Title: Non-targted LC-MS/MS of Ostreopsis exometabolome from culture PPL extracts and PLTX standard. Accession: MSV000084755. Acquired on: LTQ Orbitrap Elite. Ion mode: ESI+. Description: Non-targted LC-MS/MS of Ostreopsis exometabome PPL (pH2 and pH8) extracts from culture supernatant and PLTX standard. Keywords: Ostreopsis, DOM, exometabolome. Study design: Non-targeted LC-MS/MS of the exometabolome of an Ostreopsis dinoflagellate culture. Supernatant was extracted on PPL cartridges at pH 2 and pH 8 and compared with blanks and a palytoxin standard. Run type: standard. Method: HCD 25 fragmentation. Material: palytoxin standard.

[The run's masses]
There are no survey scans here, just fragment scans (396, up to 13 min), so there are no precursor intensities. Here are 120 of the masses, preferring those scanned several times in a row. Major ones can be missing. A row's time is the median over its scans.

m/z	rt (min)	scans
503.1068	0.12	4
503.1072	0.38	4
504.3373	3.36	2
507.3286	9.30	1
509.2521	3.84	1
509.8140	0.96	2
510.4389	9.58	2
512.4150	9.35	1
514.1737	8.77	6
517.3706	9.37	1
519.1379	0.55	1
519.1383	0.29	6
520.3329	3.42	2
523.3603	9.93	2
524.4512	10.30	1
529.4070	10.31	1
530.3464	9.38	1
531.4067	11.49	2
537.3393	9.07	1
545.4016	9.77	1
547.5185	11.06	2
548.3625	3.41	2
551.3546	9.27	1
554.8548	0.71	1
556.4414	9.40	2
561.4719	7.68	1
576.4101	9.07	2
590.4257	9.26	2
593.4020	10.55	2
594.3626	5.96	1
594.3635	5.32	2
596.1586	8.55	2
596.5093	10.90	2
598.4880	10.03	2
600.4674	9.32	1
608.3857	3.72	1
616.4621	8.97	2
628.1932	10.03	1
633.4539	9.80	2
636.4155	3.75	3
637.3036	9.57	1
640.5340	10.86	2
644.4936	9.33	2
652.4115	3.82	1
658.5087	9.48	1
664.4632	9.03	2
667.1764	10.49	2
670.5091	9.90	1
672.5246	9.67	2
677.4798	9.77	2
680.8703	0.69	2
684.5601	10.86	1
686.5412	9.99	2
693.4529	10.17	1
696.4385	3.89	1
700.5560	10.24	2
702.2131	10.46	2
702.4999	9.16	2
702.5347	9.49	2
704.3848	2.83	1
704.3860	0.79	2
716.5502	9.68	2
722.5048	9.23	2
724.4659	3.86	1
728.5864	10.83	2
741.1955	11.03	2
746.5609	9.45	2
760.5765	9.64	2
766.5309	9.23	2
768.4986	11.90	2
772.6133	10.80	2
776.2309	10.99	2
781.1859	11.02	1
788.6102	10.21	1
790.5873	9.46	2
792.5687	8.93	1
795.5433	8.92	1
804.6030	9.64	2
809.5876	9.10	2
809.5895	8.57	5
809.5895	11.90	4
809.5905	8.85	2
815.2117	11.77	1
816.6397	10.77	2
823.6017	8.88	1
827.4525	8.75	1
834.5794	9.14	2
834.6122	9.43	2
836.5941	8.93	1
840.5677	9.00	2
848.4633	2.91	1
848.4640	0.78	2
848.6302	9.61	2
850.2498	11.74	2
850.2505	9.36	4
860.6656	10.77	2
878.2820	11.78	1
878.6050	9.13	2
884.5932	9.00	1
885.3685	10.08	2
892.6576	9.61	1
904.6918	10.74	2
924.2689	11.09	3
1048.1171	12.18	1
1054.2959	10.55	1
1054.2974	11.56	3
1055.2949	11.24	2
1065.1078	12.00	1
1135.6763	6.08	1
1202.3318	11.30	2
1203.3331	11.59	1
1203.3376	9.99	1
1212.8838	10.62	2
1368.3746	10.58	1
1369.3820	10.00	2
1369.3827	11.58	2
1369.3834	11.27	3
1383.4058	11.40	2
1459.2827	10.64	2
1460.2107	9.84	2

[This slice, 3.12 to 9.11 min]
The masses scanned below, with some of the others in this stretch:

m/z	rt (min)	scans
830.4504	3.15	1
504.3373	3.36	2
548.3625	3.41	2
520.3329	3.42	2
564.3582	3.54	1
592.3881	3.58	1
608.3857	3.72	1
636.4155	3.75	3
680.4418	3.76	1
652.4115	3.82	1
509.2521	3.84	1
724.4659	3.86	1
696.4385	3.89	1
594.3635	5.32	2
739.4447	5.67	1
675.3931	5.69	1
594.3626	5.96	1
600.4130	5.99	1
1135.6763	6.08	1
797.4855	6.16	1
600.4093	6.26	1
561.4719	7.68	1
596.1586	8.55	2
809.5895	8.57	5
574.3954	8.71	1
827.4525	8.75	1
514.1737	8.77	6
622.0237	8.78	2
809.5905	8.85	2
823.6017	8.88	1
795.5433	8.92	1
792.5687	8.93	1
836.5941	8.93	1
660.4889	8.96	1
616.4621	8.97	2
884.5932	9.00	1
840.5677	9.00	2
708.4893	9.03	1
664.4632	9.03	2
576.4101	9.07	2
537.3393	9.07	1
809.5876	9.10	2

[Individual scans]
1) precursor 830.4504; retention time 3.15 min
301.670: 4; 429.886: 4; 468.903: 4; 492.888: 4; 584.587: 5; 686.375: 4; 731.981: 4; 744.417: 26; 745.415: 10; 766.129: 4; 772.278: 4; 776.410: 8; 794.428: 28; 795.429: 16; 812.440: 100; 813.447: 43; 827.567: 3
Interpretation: Losses from the precursor: H2O to 812.440, 2 H2O to 794.428. Formula: undetermined. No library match.

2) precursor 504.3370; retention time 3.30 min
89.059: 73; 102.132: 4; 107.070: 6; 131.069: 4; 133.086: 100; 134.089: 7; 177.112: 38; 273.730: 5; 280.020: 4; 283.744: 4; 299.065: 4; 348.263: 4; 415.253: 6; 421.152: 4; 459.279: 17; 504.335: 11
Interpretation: Tentatively CCOCCOCCOCCOCCOCCOCCOCCOCCOCCOCCO (C22H46O11, [M+NH4]+). (p = 0.62). Likely class: Organooxygen compounds.
Possible structures for C22H46O11 [M+NH4]+ (probability):
  CCOCCOCCOCCOCCOCCOCCOCCOCCOCCOCCO: 0.62
  OCCOCCOCCOCCOCCCCOCCOCCOCCOCCOCCO: 0.03
  not listed: 0.35
Fragment ions:
  89.059 = C4H9O2+
  107.070 = C4H11O3+
  177.112 = C8H17O4+
  415.253 = C18H39O10+
  459.279 = C20H43O11+
  504.335 = precursor

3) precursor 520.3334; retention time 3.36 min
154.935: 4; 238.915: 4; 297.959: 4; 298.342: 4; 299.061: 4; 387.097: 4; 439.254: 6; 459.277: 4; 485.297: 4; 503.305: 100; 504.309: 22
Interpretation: [M+NH4]+ of C22H46O12, probably undecaethylene glycol, OCCOCCOCCOCCOCCOCCOCCOCCOCCOCCOCCO. (p = 0.89). Likely class: Organooxygen compounds. A better scan would help confirm this.
Possible structures for C22H46O12 [M+NH4]+ (probability):
  undecaethylene glycol, OCCOCCOCCOCCOCCOCCOCCOCCOCCOCCOCCO: 0.89
  not listed: 0.11
Fragment ions:
  439.254 = C20H39O10+
  503.305 = C22H47O12+

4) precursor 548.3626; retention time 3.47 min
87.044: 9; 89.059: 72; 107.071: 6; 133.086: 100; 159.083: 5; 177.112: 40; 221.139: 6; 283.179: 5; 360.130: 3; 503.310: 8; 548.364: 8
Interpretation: Ion C24H54NO12+, likely [M+NH4]+ of C24H50O12; structure open. (p = 0.93).
Possible structures for C24H50O12 [M+NH4]+ (probability):
  CCOCCOCCOCCOCCOCCOCCOCCOCCOCCOCCOCCO (in silico): 0.13
  not listed: 0.87
Fragment ions:
  87.044 = C4H7O2+
  89.059 = C4H9O2+
  107.071 = C4H11O3+
  177.112 = C8H17O4+
  548.364 = precursor

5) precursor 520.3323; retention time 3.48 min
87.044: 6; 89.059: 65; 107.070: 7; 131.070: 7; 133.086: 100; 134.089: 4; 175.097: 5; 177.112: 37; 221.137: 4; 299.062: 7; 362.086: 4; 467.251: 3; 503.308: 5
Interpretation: Formula C22H46O12, ion [M+NH4]+. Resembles undecaethylene glycol (OCCOCCOCCOCCOCCOCCOCCOCCOCCOCCOCCO) but not peak for peak; possibly an isomer.
Fragment ions:
  87.044 = C4H7O2+
  89.059 = C4H9O2+
  131.070 = C6H11O3+
  175.097 = C8H15O4+
  177.112 = C8H17O4+
  221.137 = C10H21O5+

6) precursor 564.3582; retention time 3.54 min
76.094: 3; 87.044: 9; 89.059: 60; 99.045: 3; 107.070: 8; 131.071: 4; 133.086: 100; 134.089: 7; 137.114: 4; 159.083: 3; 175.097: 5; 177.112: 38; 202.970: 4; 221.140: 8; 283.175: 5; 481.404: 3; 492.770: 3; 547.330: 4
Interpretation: Tentative: dodecaethylene glycol (C24H50O13, [M+NH4]+), C(COCCOCCOCCOCCOCCOCCO)OCCOCCOCCOCCOCCO, or a close isomer.
Fragment ions:
  87.044 = C4H7O2+
  89.059 = C4H9O2+
  175.097 = C8H15O4+
  177.112 = C8H17O4+
  547.330 = C24H51O13+

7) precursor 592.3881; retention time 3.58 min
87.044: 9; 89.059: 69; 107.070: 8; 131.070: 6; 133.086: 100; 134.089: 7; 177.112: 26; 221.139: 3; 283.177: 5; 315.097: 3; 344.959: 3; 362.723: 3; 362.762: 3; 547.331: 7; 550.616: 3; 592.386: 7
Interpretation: Ion C26H58NO13+, likely [M+NH4]+ of C26H54O13; structure open. (p = 0.76).
Possible structures for C26H54O13 [M+NH4]+ (probability):
  CCOCCOCCOCCOCCOCCOCCOCCOCCOCCOCCOCCOCCO: 0.43
  OCCOCCOCCOCCOCCOCCCCOCCOCCOCCOCCOCCOCCO: 0.05
  not listed: 0.52
Fragment ions:
  87.044 = C4H7O2+
  89.059 = C4H9O2+
  107.070 = C4H11O3+
  131.070 = C6H11O3+
  177.112 = C8H17O4+
  547.331 = C24H51O13+
  592.386 = precursor

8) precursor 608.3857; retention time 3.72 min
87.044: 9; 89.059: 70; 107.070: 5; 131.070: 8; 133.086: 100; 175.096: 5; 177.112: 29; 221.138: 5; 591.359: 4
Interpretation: Formula C26H54O14, ion [M+NH4]+. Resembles HO-PEG13-OH (OCCOCCOCCOCCOCCOCCOCCOCCOCCOCCOCCOCCOCCO) but not peak for peak; possibly an isomer.
Fragment ions:
  87.044 = C4H7O2+
  89.059 = C4H9O2+
  177.112 = C8H17O4+
  221.138 = C10H21O5+

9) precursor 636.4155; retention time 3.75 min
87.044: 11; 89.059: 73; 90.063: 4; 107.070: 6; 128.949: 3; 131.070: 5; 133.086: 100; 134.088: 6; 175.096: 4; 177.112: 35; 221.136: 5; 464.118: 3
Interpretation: Ion C28H62NO14+, likely [M+NH4]+ of C28H58O14; structure open. (p = 0.92).
Possible structures for C28H58O14 [M+NH4]+ (probability):
  CCOCCOCCOCCOCCOCCOCCOCCOCCOCCOCCOCCOCCOCCO: 0.19
  OCCOCCOCCOCCOCCOCCOCCCCOCCOCCOCCOCCOCCOCCO (in silico): 0.13
  not listed: 0.68
Fragment ions:
  87.044 = C4H7O2+
  89.059 = C4H9O2+
  107.070 = C4H11O3+
  131.070 = C6H11O3+
  175.096 = C8H15O4+
  177.112 = C8H17O4+

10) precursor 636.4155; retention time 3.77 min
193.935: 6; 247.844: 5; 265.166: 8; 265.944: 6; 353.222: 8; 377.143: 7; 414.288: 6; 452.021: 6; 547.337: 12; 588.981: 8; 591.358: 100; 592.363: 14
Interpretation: Ion C28H62NO14+, likely [M+NH4]+ of C28H58O14; structure open. (p = 0.87). Likely class: Organooxygen compounds. A better scan would help confirm this.
Possible structures for C28H58O14 [M+NH4]+ (probability):
  CCOCCOCCOCCOCCOCCOCCOCCOCCOCCOCCOCCOCCOCCO: 0.16
  OCCOCCOCCOCCOCCOCCOCCCCOCCOCCOCCOCCOCCOCCO (in silico): 0.11
  not listed: 0.73
Fragment ions:
  591.358 = C26H55O14+

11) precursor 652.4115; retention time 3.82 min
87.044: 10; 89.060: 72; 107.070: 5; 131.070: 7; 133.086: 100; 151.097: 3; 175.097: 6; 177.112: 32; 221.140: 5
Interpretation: [M+NH4]+ of C28H58O15. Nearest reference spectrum HO-PEG14-OH, OCCOCCOCCOCCOCCOCCOCCOCCOCCOCCOCCOCCOCCOCCO; the fit is partial, so an isomer is as likely.
Fragment ions:
  87.044 = C4H7O2+
  89.060 = C4H9O2+
  131.070 = C6H11O3+
  175.097 = C8H15O4+
  177.112 = C8H17O4+

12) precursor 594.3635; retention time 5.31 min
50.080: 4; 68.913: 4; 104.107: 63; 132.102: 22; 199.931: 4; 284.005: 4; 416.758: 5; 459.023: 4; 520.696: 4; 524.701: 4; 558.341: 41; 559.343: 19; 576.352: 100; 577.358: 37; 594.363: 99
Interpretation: Tentative composition C32H52NO9+. (p = 0.60).
Possible structures for C32H51NO9 [M+H]+ (probability):
  CCC(C)C(=O)OC1C(O)C2C(CN3CC(C)CCC3C2(C)O)C2CC34OC5(O)C(O)CCC3(C)C5CC(O)C4C21O: 0.08
  CCC(C)C(=O)OC12C(O)C(O)C3C(CN4CC(C)CCC4C3(C)O)C1CC13OC4(O)C(O)CCC1(C)C4CC(O)C23: 0.05
  Protoveratridine, CCC(C)C(=O)OC1CCC2(C)C3CC(O)C4C5(O)C(O)C(O)C6C(CN7CC(C)CCC7C6(C)O)C5CC42OC13O: 0.04
  CCC(C)C(=O)C12CC(O)C3C4(O)C(O)C(O)C5C(CN6CC(C)CCC6C5(C)O)C4CC34OC1(O)C(O)CCC42C: 0.04
  not listed: 0.79
Fragment ions:
  104.107 = C5H14NO+
  132.102 = C6H14NO2+
  284.005 = C10H6NO9+
  558.341 = C32H48NO7+
  576.352 = C32H50NO8+
  577.358 = C32H51NO8+•
  594.363 = precursor

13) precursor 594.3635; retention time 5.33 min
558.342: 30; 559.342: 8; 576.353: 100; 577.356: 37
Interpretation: Tentative composition C32H52NO9+. (p = 0.60).
Possible structures for C32H51NO9 [M+H]+ (probability):
  CCC(C)C(=O)OC1C(O)C2C(CN3CC(C)CCC3C2(C)O)C2CC34OC5(O)C(O)CCC3(C)C5CC(O)C4C21O: 0.08
  CCC(C)C(=O)OC12C(O)C(O)C3C(CN4CC(C)CCC4C3(C)O)C1CC13OC4(O)C(O)CCC1(C)C4CC(O)C23: 0.05
  Protoveratridine, CCC(C)C(=O)OC1CCC2(C)C3CC(O)C4C5(O)C(O)C(O)C6C(CN7CC(C)CCC7C6(C)O)C5CC42OC13O: 0.04
  CCC(C)C(=O)C12CC(O)C3C4(O)C(O)C(O)C5C(CN6CC(C)CCC6C5(C)O)C4CC34OC1(O)C(O)CCC42C: 0.04
  not listed: 0.79
Fragment ions:
  558.342 = C32H48NO7+
  576.353 = C32H50NO8+

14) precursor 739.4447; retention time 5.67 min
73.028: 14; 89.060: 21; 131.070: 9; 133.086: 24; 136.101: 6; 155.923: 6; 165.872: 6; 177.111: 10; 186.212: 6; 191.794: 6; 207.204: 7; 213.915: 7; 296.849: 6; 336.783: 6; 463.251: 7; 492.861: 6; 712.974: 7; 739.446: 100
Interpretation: Low-mass fragments fit 131.070 C6H11O3+, 89.060 C4H9O2+, 73.028 C3H5O2+. Commonly read as 89.060 (polyethylene glycol unit), though other structures fit. Formula: undetermined. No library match.

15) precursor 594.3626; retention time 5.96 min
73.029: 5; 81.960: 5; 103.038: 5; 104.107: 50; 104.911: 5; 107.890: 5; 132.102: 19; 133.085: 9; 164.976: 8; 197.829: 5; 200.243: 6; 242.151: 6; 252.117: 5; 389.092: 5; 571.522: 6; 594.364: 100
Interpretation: Low-mass fragments fit 132.102 C6H14NO2+, 104.107 C5H14NO+, 73.029 C3H5O2+. Commonly read as 104.107 (choline), though other structures fit. Formula: undetermined. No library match.

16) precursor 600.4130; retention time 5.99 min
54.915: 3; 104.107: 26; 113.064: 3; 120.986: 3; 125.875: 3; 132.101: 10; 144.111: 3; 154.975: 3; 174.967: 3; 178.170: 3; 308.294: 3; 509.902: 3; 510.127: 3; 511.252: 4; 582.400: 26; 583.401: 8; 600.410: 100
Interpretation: Losses from the precursor: H2O to 582.400. Low-mass fragments fit 104.107 C5H14NO+. Commonly read as 104.107 (choline), though other structures fit. Formula: undetermined. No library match.

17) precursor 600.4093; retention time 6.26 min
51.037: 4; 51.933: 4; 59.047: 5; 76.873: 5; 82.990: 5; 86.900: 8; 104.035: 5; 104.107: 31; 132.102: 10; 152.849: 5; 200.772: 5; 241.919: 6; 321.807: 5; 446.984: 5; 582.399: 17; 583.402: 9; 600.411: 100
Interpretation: Losses from the precursor: H2O to 582.399. Low-mass fragments fit 132.102 C6H14NO2+, 104.107 C5H14NO+. Commonly read as 104.107 (choline), though other structures fit. Formula: undetermined. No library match.

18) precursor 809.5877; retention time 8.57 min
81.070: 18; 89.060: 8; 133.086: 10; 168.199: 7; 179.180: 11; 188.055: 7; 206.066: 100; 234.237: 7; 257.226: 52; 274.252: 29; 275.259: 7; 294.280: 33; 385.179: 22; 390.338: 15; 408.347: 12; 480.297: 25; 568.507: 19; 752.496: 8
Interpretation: Low-mass fragments fit 89.060 C4H9O2+, 81.070 C6H9+. Formula: undetermined. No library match.

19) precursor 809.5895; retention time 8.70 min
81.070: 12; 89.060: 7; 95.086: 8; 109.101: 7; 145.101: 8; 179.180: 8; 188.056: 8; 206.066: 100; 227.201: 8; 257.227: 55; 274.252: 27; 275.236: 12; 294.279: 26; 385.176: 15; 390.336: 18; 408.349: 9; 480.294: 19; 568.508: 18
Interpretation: Low-mass fragments fit 145.101 C11H13+, 109.101 C8H13+, 95.086 C7H11+, 89.060 C4H9O2+, 81.070 C6H9+. Formula: undetermined. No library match.

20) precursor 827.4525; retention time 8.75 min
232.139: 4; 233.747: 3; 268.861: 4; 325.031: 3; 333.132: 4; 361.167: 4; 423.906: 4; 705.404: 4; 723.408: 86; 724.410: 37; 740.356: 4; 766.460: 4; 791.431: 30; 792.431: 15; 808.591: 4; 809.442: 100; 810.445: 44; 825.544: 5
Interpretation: Tentatively Okadaic acid, C=C1C(O)C2OC3(CCC(C=CC(C)C4CC(C)=CC5(OC(CC(C)(O)C(=O)O)CCC5O)O4)O3)CCC2OC1C(O)CC(C)C1OC2(CCCCO2)CCC1C (C44H68O13, [M+Na]+). (p = 0.56). Likely class: Organooxygen compounds.
Possible structures for C44H68O13 [M+Na]+ (probability):
  Okadaic acid, C=C1C(O)C2OC3(CCC(C=CC(C)C4CC(C)=CC5(OC(CC(C)(O)C(=O)O)CCC5O)O4)O3)CCC2OC1C(O)CC(C)C1OC2(CCCCO2)CCC1C: 0.56
  dinophysistoxin 2, C=C1C(O)C2OC3(CCC(C=CC(C)C4CC(C)=CC5(OC(CC(C)(O)C(=O)O)CCC5O)O4)O3)CCC2OC1C(O)CC(C)C1CCCC2(OCCCC2C)O1: 0.05
  not listed: 0.39
Fragment ions:
  809.442 = C44H66NaO12+

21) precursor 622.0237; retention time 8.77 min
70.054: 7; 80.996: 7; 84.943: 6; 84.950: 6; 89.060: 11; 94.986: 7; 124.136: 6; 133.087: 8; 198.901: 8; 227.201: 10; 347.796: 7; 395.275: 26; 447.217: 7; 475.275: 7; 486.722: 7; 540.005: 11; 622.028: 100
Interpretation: Low-mass fragments fit 89.060 C4H9O2+. Commonly read as 89.060 (polyethylene glycol unit), though other structures fit. Formula: undetermined. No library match.

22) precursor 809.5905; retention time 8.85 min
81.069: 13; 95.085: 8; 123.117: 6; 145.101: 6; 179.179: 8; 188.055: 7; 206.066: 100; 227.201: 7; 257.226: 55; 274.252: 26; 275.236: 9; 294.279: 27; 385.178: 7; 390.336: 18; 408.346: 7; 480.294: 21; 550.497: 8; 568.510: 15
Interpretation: Low-mass fragments fit 145.101 C11H13+, 95.085 C7H11+, 81.069 C6H9+. Formula: undetermined. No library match.

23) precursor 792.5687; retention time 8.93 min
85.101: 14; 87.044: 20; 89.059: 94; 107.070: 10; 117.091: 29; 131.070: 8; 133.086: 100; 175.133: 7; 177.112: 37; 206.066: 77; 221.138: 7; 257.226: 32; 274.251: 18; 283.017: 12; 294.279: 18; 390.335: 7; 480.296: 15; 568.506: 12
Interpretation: Tentative composition C38H82NO15+. (p = 0.75).
Fragment ions:
  85.101 = C6H13+
  87.044 = C4H7O2+
  89.059 = C4H9O2+
  107.070 = C4H11O3+
  117.091 = C6H13O2+
  131.070 = C6H11O3+
  175.133 = C9H19O3+
  177.112 = C8H17O4+
  206.066 = C7H12NO6+
  221.138 = C10H21O5+
  257.226 = C19H29+
  274.251 = C19H32N+
  294.279 = C19H36NO+
  390.335 = C25H44NO2+

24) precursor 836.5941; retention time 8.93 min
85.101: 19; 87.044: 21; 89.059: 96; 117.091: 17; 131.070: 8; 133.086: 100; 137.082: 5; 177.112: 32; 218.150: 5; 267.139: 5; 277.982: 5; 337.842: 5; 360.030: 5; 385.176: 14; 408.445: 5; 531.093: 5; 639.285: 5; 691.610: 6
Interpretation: Ion C40H86NO16+, likely [M+NH4]+ of C40H82O16; structure open. (p = 0.91). Likely class: Organooxygen compounds.
Fragment ions:
  85.101 = C6H13+
  87.044 = C4H7O2+
  89.059 = C4H9O2+
  117.091 = C6H13O2+
  131.070 = C6H11O3+
  177.112 = C8H17O4+

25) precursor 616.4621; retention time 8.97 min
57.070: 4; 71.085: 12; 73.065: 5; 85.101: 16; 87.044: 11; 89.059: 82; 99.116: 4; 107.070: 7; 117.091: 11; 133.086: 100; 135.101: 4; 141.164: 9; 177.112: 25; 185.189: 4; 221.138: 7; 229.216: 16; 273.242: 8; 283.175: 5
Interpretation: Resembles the [M+NH4]+ spectrum of Polidocanol (CCCCCCCCCCCCOCCOCCOCCOCCOCCOCCOCCOCCOCCO, m/z 600.4681); the precursor differs by +O. Likely C30H62O11, observed as [M+NH4]+. Suggests an extra oxygen (hydroxylated or oxidized form). The scaffold is a hypothesis.
Fragment ions:
  57.070 = C4H9+
  71.085 = C5H11+
  73.065 = C4H9O+
  85.101 = C6H13+
  87.044 = C4H7O2+
  89.059 = C4H9O2+
  99.116 = C7H15+
  107.070 = C4H11O3+
  117.091 = C6H13O2+
  135.101 = C6H15O3+
  177.112 = C8H17O4+
  185.189 = C12H25O+
  221.138 = C10H21O5+
  229.216 = C14H29O2+
  273.242 = C16H33O3+
  283.175 = C12H27O7+

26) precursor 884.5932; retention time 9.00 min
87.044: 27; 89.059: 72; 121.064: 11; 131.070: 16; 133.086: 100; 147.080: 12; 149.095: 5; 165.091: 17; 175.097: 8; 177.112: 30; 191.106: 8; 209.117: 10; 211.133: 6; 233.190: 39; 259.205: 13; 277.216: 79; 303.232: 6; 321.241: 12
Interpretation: Tentatively CC(C)(C)CC(C)(C)c1ccc(OCCOCCOCCOCCOCCOCCOCCOCCOCCOCCOCCOCCOCCOCCOCCO)cc1 (C44H82O16, [M+NH4]+). (p = 0.55).
Possible structures for C44H82O16 [M+NH4]+ (probability):
  CC(C)(C)CC(C)(C)c1ccc(OCCOCCOCCOCCOCCOCCOCCOCCOCCOCCOCCOCCOCCOCCOCCO)cc1: 0.55
  not listed: 0.45
Fragment ions:
  87.044 = C4H7O2+
  89.059 = C4H9O2+
  121.064 = C8H9O+
  131.070 = C6H11O3+
  147.080 = C10H11O+
  149.095 = C10H13O+
  165.091 = C10H13O2+
  175.097 = C8H15O4+
  177.112 = C8H17O4+
  191.106 = C12H15O2+
  209.117 = C12H17O3+
  211.133 = C12H19O3+
  233.190 = C16H25O+
  259.205 = C18H27O+
  277.216 = C18H29O2+
  303.232 = C20H31O2+
  321.241 = C20H33O3+

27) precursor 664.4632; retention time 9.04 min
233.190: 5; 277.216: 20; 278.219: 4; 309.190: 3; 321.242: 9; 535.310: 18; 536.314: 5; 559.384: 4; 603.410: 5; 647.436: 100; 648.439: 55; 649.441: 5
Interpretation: Ion C34H66NO11+, likely [M+NH4]+ of C34H62O11; structure open. (p = 0.96). Likely class: Benzene and substituted derivatives.
Possible structures for C34H62O11 [M+NH4]+ (probability):
  Oxtoxynol-10, CC(C)(C)CC(C)(C)c1ccc(OCCOCCOCCOCCOCCOCCOCCOCCOCCOCCO)cc1: 0.48
  CCCCCC(C)(C)c1ccc(OCCOCCOCCOCCOCCOCCOCCOCCOCCOCCO)cc1: 0.07
  CCCCCCCCc1ccc(OCCOCCOCCOCCOCCOCCOCCOCCOCCOCCO)cc1: 0.04
  CCCCCCCCc1ccccc1OCCOCCOCCOCCOCCOCCOCCOCCOCCOCCO: 0.04
  not listed: 0.37
Fragment ions:
  233.190 = C16H25O+
  277.216 = C18H29O2+
  321.242 = C20H33O3+
  535.310 = C26H47O11+
  603.410 = C32H59O10+
  647.436 = C34H63O11+

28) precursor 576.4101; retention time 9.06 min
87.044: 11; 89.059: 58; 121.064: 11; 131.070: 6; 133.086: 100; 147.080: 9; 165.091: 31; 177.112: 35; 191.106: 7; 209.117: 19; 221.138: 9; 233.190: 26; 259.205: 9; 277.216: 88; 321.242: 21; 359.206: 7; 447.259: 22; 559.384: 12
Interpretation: Tentatively Anapoe-X-114, CC(C)(C)CC(C)(C)c1ccc(OCCOCCOCCOCCOCCOCCOCCOCCO)cc1 (C30H54O9, [M+NH4]+). (p = 0.53).
Possible structures for C30H54O9 [M+NH4]+ (probability):
  Anapoe-X-114, CC(C)(C)CC(C)(C)c1ccc(OCCOCCOCCOCCOCCOCCOCCOCCO)cc1: 0.53
  CCCCCCCCc1ccc(OCCOCCOCCOCCOCCOCCOCCOCCO)cc1: 0.11
  not listed: 0.36
Fragment ions:
  87.044 = C4H7O2+
  89.059 = C4H9O2+
  121.064 = C8H9O+
  131.070 = C6H11O3+
  147.080 = C10H11O+
  165.091 = C10H13O2+
  177.112 = C8H17O4+
  191.106 = C12H15O2+
  209.117 = C12H17O3+
  221.138 = C10H21O5+
  233.190 = C16H25O+
  259.205 = C18H27O+
  277.216 = C18H29O2+
  359.206 = C18H31O7+
  447.259 = C22H39O9+
  559.384 = C30H55O9+

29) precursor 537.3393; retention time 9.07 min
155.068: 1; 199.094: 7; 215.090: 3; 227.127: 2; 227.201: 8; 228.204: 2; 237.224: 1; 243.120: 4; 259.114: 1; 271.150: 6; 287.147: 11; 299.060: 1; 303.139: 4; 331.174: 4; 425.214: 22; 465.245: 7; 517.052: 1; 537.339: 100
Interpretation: Ion C28H50NaO8+, likely [M+Na]+ of C28H50O8; structure open. (p = 0.98). Likely class: Benzene and substituted derivatives.
Possible structures for C28H50O8 [M+Na]+ (probability):
  CC(C)(C)CC(C)(C)c1ccc(OCCOCCOCCOCCOCCOCCOCCO)cc1: 0.48
  not listed: 0.52
Fragment ions:
  155.068 = C6H12NaO3+
  199.094 = C8H16NaO4+
  215.090 = C8H16NaO5+
  227.127 = C12H19O4+
  227.201 = C14H27O2+
  243.120 = C10H20NaO5+
  259.114 = C10H20NaO6+
  271.150 = C12H24NaO5+
  287.147 = C12H24NaO6+
  303.139 = C12H24NaO7+
  331.174 = C16H27O7+
  425.214 = C20H34NaO8+
  465.245 = C23H38NaO8+
  537.339 = precursor

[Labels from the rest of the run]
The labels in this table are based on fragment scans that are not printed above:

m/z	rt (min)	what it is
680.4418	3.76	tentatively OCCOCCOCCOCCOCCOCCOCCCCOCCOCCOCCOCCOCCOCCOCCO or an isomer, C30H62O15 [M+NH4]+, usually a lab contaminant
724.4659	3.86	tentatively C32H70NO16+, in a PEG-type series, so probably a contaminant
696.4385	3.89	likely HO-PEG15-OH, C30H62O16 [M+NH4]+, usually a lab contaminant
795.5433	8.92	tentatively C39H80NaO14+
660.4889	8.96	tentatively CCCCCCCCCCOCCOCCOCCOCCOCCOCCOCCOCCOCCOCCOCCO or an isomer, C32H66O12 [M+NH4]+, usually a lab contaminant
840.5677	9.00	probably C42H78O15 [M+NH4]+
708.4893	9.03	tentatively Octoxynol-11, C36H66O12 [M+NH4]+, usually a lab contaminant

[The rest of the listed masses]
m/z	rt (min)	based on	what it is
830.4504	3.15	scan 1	unassigned
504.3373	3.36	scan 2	tentatively CCOCCOCCOCCOCCOCCOCCOCCOCCOCCOCCO, C22H46O11 [M+NH4]+, usually a lab contaminant
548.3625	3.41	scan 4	probably C24H50O12 [M+NH4]+, in a PEG-type series, so probably a contaminant
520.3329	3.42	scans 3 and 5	likely undecaethylene glycol, C22H46O12 [M+NH4]+, usually a lab contaminant
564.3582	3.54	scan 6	tentatively dodecaethylene glycol or an isomer, C24H50O13 [M+NH4]+, usually a lab contaminant
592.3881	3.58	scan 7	probably C26H54O13 [M+NH4]+, in a PEG-type series, so probably a contaminant
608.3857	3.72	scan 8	tentatively HO-PEG13-OH or an isomer, C26H54O14 [M+NH4]+, usually a lab contaminant
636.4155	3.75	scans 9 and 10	probably C28H58O14 [M+NH4]+, in a PEG-type series, so probably a contaminant
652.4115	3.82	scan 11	tentatively HO-PEG14-OH or an isomer, C28H58O15 [M+NH4]+, usually a lab contaminant
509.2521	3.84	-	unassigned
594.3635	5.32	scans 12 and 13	tentatively C32H52NO9+
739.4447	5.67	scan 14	unassigned
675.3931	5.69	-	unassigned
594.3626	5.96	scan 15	unassigned
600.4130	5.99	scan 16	unassigned
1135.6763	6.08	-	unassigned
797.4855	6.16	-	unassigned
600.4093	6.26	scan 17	unassigned
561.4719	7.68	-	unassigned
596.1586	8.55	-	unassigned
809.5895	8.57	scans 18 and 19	unassigned
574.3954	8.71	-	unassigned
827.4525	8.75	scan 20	tentatively Okadaic acid, C44H68O13 [M+Na]+
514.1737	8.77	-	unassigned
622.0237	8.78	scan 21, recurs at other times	unassigned (perhaps background, or a peak's tail)
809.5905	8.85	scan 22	unassigned
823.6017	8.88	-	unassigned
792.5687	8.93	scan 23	tentatively C38H82NO15+
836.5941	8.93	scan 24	probably C40H82O16 [M+NH4]+
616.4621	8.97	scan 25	probably C30H62O11 [M+NH4]+
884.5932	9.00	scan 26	tentatively CC(C)(C)CC(C)(C)c1ccc(OCCOCCOCCOCCOCCOCCOCCOCCOCCOCCOCCOCCOCCOCCOCCO)cc1, C44H82O16 [M+NH4]+, usually a lab contaminant
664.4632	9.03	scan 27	probably C34H62O11 [M+NH4]+
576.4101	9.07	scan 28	tentatively Anapoe-X-114, C30H54O9 [M+NH4]+, usually a lab contaminant
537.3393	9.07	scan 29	probably C28H50O8 [M+Na]+
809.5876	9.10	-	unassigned